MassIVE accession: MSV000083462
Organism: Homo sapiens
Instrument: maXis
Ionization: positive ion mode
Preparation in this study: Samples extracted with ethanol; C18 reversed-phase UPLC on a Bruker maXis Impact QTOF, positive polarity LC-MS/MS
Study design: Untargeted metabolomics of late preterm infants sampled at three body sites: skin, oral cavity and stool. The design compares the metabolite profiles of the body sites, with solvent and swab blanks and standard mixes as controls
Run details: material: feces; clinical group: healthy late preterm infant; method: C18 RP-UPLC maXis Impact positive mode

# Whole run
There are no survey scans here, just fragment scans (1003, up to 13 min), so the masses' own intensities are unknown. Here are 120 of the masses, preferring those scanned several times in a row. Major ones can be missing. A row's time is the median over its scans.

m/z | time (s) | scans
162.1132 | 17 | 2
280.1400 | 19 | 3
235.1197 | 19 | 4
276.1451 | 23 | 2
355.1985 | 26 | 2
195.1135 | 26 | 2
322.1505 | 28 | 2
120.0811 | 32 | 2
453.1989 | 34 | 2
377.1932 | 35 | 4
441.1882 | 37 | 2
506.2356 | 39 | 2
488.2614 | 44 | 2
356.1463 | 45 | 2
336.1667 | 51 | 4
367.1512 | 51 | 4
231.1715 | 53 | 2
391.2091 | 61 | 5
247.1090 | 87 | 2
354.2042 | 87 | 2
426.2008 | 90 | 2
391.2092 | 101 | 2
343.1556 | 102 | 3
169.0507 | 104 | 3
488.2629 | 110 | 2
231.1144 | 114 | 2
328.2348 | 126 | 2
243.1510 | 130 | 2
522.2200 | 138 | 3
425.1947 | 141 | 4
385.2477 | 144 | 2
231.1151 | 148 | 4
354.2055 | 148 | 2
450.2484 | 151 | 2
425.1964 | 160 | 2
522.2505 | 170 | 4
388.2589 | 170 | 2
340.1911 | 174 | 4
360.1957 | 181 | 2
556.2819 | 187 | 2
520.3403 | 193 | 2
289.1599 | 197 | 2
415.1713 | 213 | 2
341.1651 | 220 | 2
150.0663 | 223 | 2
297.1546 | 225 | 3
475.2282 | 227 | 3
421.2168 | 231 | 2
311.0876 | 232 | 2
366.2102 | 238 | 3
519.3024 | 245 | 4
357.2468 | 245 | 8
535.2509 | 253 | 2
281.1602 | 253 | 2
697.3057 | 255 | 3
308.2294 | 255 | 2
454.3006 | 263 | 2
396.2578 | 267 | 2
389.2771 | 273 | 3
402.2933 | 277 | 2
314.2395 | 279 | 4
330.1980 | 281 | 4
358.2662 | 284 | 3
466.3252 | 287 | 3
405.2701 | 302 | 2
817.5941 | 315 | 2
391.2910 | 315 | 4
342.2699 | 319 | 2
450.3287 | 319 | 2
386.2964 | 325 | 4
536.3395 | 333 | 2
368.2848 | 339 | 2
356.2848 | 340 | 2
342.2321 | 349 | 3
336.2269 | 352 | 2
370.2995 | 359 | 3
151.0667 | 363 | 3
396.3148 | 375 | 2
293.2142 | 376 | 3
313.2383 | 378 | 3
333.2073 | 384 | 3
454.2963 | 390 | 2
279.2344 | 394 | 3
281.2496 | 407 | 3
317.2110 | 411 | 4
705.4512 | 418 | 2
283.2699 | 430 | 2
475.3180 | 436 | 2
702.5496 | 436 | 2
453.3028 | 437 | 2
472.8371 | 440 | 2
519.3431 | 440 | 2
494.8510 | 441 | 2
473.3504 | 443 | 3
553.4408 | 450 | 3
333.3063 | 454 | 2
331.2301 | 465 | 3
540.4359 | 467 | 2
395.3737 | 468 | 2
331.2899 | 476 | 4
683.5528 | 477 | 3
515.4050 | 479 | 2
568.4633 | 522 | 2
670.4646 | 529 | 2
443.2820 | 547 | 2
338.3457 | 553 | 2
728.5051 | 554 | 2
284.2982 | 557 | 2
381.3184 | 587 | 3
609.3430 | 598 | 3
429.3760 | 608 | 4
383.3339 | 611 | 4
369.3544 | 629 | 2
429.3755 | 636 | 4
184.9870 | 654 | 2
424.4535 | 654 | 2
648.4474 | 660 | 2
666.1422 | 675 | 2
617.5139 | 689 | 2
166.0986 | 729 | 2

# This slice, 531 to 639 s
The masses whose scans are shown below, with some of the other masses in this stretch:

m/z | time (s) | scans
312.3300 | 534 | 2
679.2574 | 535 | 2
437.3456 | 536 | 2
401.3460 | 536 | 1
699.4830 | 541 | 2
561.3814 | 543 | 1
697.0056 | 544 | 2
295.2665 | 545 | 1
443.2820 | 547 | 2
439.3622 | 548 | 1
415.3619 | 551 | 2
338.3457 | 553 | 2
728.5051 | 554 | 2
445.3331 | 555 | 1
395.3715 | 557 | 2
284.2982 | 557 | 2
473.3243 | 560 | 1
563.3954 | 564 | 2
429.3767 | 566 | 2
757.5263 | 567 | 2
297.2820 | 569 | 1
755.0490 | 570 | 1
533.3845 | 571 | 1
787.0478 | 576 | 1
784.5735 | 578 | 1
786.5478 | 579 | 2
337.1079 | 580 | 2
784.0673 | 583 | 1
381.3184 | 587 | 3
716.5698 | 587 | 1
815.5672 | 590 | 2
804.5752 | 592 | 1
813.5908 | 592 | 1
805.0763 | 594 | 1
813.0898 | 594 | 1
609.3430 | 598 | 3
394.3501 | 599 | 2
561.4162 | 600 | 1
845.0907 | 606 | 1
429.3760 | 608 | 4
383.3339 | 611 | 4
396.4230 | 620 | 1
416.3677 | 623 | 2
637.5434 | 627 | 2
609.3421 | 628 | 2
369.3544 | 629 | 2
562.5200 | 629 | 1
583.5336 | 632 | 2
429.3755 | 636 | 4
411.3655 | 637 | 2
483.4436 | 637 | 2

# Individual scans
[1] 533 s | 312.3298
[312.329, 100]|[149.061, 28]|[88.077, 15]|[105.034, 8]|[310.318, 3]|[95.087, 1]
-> The ion is C20H42NO+. This scan alone may not settle the call.

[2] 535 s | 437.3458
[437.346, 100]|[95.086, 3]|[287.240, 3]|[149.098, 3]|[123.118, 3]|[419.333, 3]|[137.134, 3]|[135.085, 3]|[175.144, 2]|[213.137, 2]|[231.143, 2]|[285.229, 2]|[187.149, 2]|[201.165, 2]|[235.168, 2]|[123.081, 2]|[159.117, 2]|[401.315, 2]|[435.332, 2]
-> Tentative composition C30H45O2+.

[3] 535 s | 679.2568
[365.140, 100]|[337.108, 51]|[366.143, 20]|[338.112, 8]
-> Candidate ion formulas, none certain: C33H44O13P+, score 0.22.

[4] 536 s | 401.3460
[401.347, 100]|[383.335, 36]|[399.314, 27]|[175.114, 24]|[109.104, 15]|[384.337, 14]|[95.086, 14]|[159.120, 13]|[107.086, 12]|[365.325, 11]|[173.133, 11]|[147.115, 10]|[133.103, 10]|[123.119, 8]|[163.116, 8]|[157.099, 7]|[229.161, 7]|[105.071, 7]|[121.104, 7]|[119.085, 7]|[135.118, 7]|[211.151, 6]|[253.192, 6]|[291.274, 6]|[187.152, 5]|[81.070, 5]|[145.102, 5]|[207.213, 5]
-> Losses from the precursor: H2O to 383.335, 2 H2O to 365.325. Fragments with one fitting formula: 173.133 C13H17+, 145.102 C11H13+, 135.118 C10H15+, 107.086 C8H11+, 105.071 C8H9+, 95.086 C7H11+, 81.070 C6H9+.

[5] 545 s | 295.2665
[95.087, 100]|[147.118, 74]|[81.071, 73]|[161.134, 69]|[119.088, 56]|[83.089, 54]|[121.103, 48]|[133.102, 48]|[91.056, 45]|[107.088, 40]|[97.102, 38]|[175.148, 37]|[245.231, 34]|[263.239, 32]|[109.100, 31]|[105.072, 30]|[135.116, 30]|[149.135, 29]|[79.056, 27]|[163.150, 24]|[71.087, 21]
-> Tentative composition C19H35O2+. This scan alone may not settle the call.

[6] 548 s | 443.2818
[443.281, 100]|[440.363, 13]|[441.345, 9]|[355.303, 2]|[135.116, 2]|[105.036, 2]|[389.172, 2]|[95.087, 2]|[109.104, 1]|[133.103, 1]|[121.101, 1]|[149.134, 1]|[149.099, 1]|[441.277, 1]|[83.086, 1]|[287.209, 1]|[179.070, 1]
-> Fragments with one fitting formula: 121.101 C9H13+, 95.087 C7H11+, 83.086 C6H11+.

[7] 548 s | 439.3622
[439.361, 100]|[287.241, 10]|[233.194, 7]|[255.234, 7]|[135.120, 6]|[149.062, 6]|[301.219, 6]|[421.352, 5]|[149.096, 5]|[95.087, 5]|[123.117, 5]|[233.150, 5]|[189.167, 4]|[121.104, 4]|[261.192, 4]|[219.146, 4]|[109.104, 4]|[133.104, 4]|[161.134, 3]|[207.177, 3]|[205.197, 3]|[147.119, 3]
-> The ion is C30H47O2+. This scan alone may not settle the call.

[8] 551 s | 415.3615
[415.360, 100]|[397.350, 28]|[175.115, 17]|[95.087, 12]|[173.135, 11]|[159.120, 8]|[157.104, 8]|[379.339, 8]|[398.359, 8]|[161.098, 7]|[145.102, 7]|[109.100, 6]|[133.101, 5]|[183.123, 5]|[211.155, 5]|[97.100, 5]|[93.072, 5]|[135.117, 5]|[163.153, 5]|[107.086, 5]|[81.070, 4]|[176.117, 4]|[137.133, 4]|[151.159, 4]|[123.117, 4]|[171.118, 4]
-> Tentative composition C28H47O2+.

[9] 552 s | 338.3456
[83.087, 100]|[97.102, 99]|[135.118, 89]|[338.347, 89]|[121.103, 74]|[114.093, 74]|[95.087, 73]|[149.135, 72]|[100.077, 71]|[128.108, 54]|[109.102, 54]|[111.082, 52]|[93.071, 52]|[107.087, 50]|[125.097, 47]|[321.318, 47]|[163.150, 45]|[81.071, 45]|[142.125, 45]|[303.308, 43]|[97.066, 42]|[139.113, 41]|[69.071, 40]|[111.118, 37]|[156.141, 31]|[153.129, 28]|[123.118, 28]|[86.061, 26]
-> Losses from the precursor: NH3 to 321.318, H2O + NH3 to 303.308. Candidate ion formulas, none certain: C22H44NO+, score 0.81. Top candidate: [M+H]+ of C22H43NO. Under C22H44NO+: fragment formulas: 321.318 C22H41O+, 303.308 C22H39+, 163.150 C12H19+, 139.113 C9H15O+, 135.118 C10H15+, 128.108 C7H14NO+, 125.097 C8H13O+, 123.118 C9H15+, 121.103 C9H13+, 111.118 C8H15+, 111.082 C7H11O+, 109.102 C8H13+, 107.087 C8H11+, 100.077 C5H10NO+, 97.102 C7H13+, 97.066 C6H9O+, 95.087 C7H11+, 93.071 C7H9+, 86.061 C4H8NO+, 83.087 C6H11+, 69.071 C5H9+.

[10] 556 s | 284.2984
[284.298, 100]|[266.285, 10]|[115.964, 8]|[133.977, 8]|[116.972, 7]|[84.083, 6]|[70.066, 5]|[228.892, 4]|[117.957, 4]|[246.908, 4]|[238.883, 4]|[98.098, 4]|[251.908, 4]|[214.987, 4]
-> Tentative composition C18H38NO+. This scan alone may not settle the call.

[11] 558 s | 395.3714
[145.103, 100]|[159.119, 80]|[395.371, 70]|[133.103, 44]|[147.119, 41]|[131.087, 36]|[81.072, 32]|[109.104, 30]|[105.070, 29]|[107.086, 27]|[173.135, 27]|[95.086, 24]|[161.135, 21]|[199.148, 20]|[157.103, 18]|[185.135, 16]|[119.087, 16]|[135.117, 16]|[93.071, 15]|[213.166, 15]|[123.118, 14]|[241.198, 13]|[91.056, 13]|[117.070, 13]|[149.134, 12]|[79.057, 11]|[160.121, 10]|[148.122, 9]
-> Tentative composition C29H47+. Another ion of the same compound would help confirm this.
Fragment ions: 395.371: precursor; 241.198: C18H25+; 213.166: C16H21+; 199.148: C15H19+; 159.119: C12H15+; 149.134: C11H17+; 147.119: C11H15+; 135.117: C10H15+; 133.103: C10H13+; 131.087: C10H11+; 123.118: C9H15+; 119.087: C9H11+; 117.070: C9H9+; 107.086: C8H11+; 105.070: C8H9+; 95.086: C7H11+; 93.071: C7H9+

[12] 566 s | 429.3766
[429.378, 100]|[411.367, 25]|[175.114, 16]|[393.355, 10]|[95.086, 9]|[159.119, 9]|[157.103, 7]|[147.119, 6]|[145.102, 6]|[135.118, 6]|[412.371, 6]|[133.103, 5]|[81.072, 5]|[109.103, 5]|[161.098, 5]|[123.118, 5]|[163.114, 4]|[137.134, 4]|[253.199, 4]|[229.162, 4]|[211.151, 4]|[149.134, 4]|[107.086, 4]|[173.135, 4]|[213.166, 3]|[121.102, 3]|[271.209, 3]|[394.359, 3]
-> Ion C29H49O2+, likely [M+H]+ of C29H48O2; structure open. Class: Steroids and steroid derivatives. This scan alone may not settle the call.
Chance of each structure for C29H48O2 [M+H]+: CCC(CCC(C)C1CCC2C3C(=O)C=C4CC(O)CCC4(C)C3CCC12C)C(C)C: 0.27; CCC(CCC(C)C1CCC2C3C(C=O)=C4CC(O)CCC4(C)C3CCC12C)C(C)C: 0.08; Stigmastane-3,6-dione, CCC(CCC(C)C1CCC2C3CC(=O)C4CC(=O)CCC4(C)C3CCC12C)C(C)C: 0.04; CCC(CCC(C)C1CCC2C3C(=O)C(=O)C4CCCCC4(C)C3CCC12C)C(C)C: 0.03; not listed: 0.58
Fragment ions: 429.378: precursor; 393.355: C29H45+; 175.114: C12H15O+; 157.103: C12H13+; 149.134: C11H17+; 145.102: C11H13+; 137.134: C10H17+; 135.118: C10H15+; 133.103: C10H13+; 123.118: C9H15+; 121.102: C9H13+; 109.103: C8H13+; 107.086: C8H11+; 95.086: C7H11+

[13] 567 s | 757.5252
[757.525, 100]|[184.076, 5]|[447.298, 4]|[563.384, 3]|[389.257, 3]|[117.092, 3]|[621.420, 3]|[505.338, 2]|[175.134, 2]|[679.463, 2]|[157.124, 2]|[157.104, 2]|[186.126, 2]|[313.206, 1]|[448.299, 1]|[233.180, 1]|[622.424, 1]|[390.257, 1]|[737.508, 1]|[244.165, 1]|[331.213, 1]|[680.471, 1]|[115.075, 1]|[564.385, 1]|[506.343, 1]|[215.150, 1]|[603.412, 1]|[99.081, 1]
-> Fragments with one fitting formula: 157.124 C9H17O2+, 117.092 C6H13O2+, 99.081 C6H11O+.

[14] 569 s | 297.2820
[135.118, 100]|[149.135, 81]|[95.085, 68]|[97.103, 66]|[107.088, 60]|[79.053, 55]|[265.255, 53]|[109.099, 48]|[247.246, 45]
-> Tentatively the lipid FA 18:1 methyl ester (C19H36O2, [M+H]+). Some main peaks are unassigned, so the spectrum may be mixed.

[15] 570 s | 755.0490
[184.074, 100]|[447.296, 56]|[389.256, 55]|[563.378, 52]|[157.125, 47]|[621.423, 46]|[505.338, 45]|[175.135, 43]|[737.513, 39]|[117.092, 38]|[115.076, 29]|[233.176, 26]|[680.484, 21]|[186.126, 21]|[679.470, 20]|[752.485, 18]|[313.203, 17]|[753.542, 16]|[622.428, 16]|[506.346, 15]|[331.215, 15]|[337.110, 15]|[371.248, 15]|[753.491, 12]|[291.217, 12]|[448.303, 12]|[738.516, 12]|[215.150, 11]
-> Fragments with one fitting formula: 117.092 C6H13O2+, 115.076 C6H11O2+.

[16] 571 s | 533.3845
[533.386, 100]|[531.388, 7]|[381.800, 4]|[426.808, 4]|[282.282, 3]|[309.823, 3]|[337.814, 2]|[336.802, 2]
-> Tentative composition C30H54NaO6+. Another ion of the same compound would help confirm this.

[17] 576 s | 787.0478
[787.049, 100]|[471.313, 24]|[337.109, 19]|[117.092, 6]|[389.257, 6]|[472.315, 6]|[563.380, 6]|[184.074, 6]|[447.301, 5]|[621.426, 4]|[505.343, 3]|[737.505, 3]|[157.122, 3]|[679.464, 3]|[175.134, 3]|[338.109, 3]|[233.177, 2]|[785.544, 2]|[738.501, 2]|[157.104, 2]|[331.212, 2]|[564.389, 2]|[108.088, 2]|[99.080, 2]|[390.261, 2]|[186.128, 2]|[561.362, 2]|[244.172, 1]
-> Fragments with one fitting formula: 117.092 C6H13O2+.

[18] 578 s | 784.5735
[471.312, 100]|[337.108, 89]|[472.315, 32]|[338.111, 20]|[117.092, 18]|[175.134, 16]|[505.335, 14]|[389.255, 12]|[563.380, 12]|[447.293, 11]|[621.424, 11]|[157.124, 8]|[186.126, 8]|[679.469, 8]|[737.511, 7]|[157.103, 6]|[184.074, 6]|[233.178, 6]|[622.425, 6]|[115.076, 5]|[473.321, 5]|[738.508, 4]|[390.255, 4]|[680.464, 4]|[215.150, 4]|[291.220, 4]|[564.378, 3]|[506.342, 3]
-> Tentative composition C44H83NO6PS+. This scan alone may not settle the call.

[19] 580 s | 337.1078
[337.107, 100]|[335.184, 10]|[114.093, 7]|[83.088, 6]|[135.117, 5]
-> Tentative composition C18H18NaO5+. This scan alone may not settle the call.

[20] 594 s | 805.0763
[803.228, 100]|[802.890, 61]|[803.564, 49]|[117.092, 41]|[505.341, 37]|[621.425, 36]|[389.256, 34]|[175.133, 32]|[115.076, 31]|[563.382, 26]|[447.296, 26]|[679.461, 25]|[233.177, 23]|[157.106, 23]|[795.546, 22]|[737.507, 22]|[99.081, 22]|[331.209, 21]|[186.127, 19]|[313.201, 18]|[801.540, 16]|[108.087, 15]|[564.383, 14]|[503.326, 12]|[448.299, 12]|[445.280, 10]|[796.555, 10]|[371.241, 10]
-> Fragments with one fitting formula: 117.092 C6H13O2+, 99.081 C6H11O+.

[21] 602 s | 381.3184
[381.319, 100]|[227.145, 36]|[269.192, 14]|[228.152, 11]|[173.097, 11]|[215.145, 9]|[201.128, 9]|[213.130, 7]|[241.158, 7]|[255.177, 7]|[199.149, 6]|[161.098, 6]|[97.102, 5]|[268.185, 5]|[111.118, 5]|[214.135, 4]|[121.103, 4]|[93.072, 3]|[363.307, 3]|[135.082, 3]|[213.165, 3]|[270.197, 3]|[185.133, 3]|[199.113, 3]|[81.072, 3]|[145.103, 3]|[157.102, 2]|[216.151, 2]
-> The ion is C27H41O+.
Fragment ions: 381.319: precursor; 363.307: C27H39+; 269.192: C19H25O+; 255.177: C18H23O+; 228.152: C16H20O+•; 227.145: C16H19O+; 215.145: C15H19O+; 213.165: C16H21+; 213.130: C15H17O+; 201.128: C14H17O+; 199.149: C15H19+; 199.113: C14H15O+; 185.133: C14H17+; 173.097: C12H13O+; 161.098: C11H13O+; 157.102: C12H13+; 145.103: C11H13+; 135.082: C9H11O+; 121.103: C9H13+; 111.118: C8H15+; 97.102: C7H13+

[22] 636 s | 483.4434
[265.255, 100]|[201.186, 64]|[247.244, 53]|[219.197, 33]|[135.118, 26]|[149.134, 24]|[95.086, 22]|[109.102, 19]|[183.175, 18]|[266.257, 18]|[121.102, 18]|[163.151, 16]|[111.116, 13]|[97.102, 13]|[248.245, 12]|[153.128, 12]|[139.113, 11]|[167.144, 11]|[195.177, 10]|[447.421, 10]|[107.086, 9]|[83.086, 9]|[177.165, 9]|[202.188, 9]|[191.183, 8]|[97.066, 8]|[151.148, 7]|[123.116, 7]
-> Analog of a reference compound (CCCCCCCCCCCCCCCCCCCC(OC(=O)CCCCCCCCCCC)C(=O)O); mass difference -42.0470, -C3H6. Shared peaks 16, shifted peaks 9. Formula C30H58O4, [M+H]+. Treat the relationship as a lead only.
Fragment ions: 265.255: C18H33O+; 247.244: C18H31+; 219.197: C12H27O3+; 201.186: C12H25O2+; 177.165: C13H21+; 167.144: C11H19O+; 153.128: C10H17O+; 151.148: C11H19+; 149.134: C11H17+; 139.113: C9H15O+; 135.118: C10H15+; 121.102: C9H13+; 109.102: C8H13+; 107.086: C8H11+

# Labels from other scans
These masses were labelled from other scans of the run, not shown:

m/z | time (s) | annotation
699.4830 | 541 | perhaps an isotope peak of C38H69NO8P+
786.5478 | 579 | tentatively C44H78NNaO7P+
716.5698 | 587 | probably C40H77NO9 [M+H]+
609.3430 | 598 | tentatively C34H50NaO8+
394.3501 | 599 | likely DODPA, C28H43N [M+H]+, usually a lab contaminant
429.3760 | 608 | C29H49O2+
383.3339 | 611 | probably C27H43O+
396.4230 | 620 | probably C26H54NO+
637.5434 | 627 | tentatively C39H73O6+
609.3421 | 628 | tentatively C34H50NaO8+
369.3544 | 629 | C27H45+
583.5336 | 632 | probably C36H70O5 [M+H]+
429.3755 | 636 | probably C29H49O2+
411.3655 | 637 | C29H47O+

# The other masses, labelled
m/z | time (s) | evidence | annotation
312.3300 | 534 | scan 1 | probably C20H42NO+
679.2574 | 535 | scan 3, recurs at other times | unlabelled (perhaps background, or a peak's tail)
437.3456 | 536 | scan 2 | tentatively C30H45O2+
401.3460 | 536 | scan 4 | unlabelled
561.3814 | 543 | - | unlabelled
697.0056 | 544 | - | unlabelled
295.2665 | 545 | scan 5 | tentatively C19H35O2+
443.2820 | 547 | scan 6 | unlabelled
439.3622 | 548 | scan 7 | probably C30H47O2+
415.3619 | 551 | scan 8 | tentatively C28H47O2+
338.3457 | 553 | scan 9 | unlabelled
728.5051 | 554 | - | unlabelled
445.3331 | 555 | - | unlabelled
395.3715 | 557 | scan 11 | tentatively C29H47+
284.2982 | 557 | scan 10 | tentatively C18H38NO+
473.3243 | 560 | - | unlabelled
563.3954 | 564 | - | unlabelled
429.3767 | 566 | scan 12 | probably C29H48O2 [M+H]+
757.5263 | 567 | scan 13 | unlabelled
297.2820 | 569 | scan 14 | tentatively FA 18:1 methyl ester, C19H36O2 [M+H]+ (the spectrum may be mixed)
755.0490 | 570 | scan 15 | unlabelled
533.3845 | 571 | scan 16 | tentatively C30H54NaO6+
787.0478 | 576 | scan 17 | unlabelled
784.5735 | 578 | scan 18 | tentatively C44H83NO6PS+
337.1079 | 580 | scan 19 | tentatively C18H18NaO5+
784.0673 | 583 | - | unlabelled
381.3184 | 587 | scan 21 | C27H41O+
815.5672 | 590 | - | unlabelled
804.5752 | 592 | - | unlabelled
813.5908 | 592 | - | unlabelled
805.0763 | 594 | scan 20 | unlabelled
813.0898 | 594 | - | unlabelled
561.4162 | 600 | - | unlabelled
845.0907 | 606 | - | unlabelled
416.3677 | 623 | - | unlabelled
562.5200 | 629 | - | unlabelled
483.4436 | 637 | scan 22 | probably C30H58O4 [M+H]+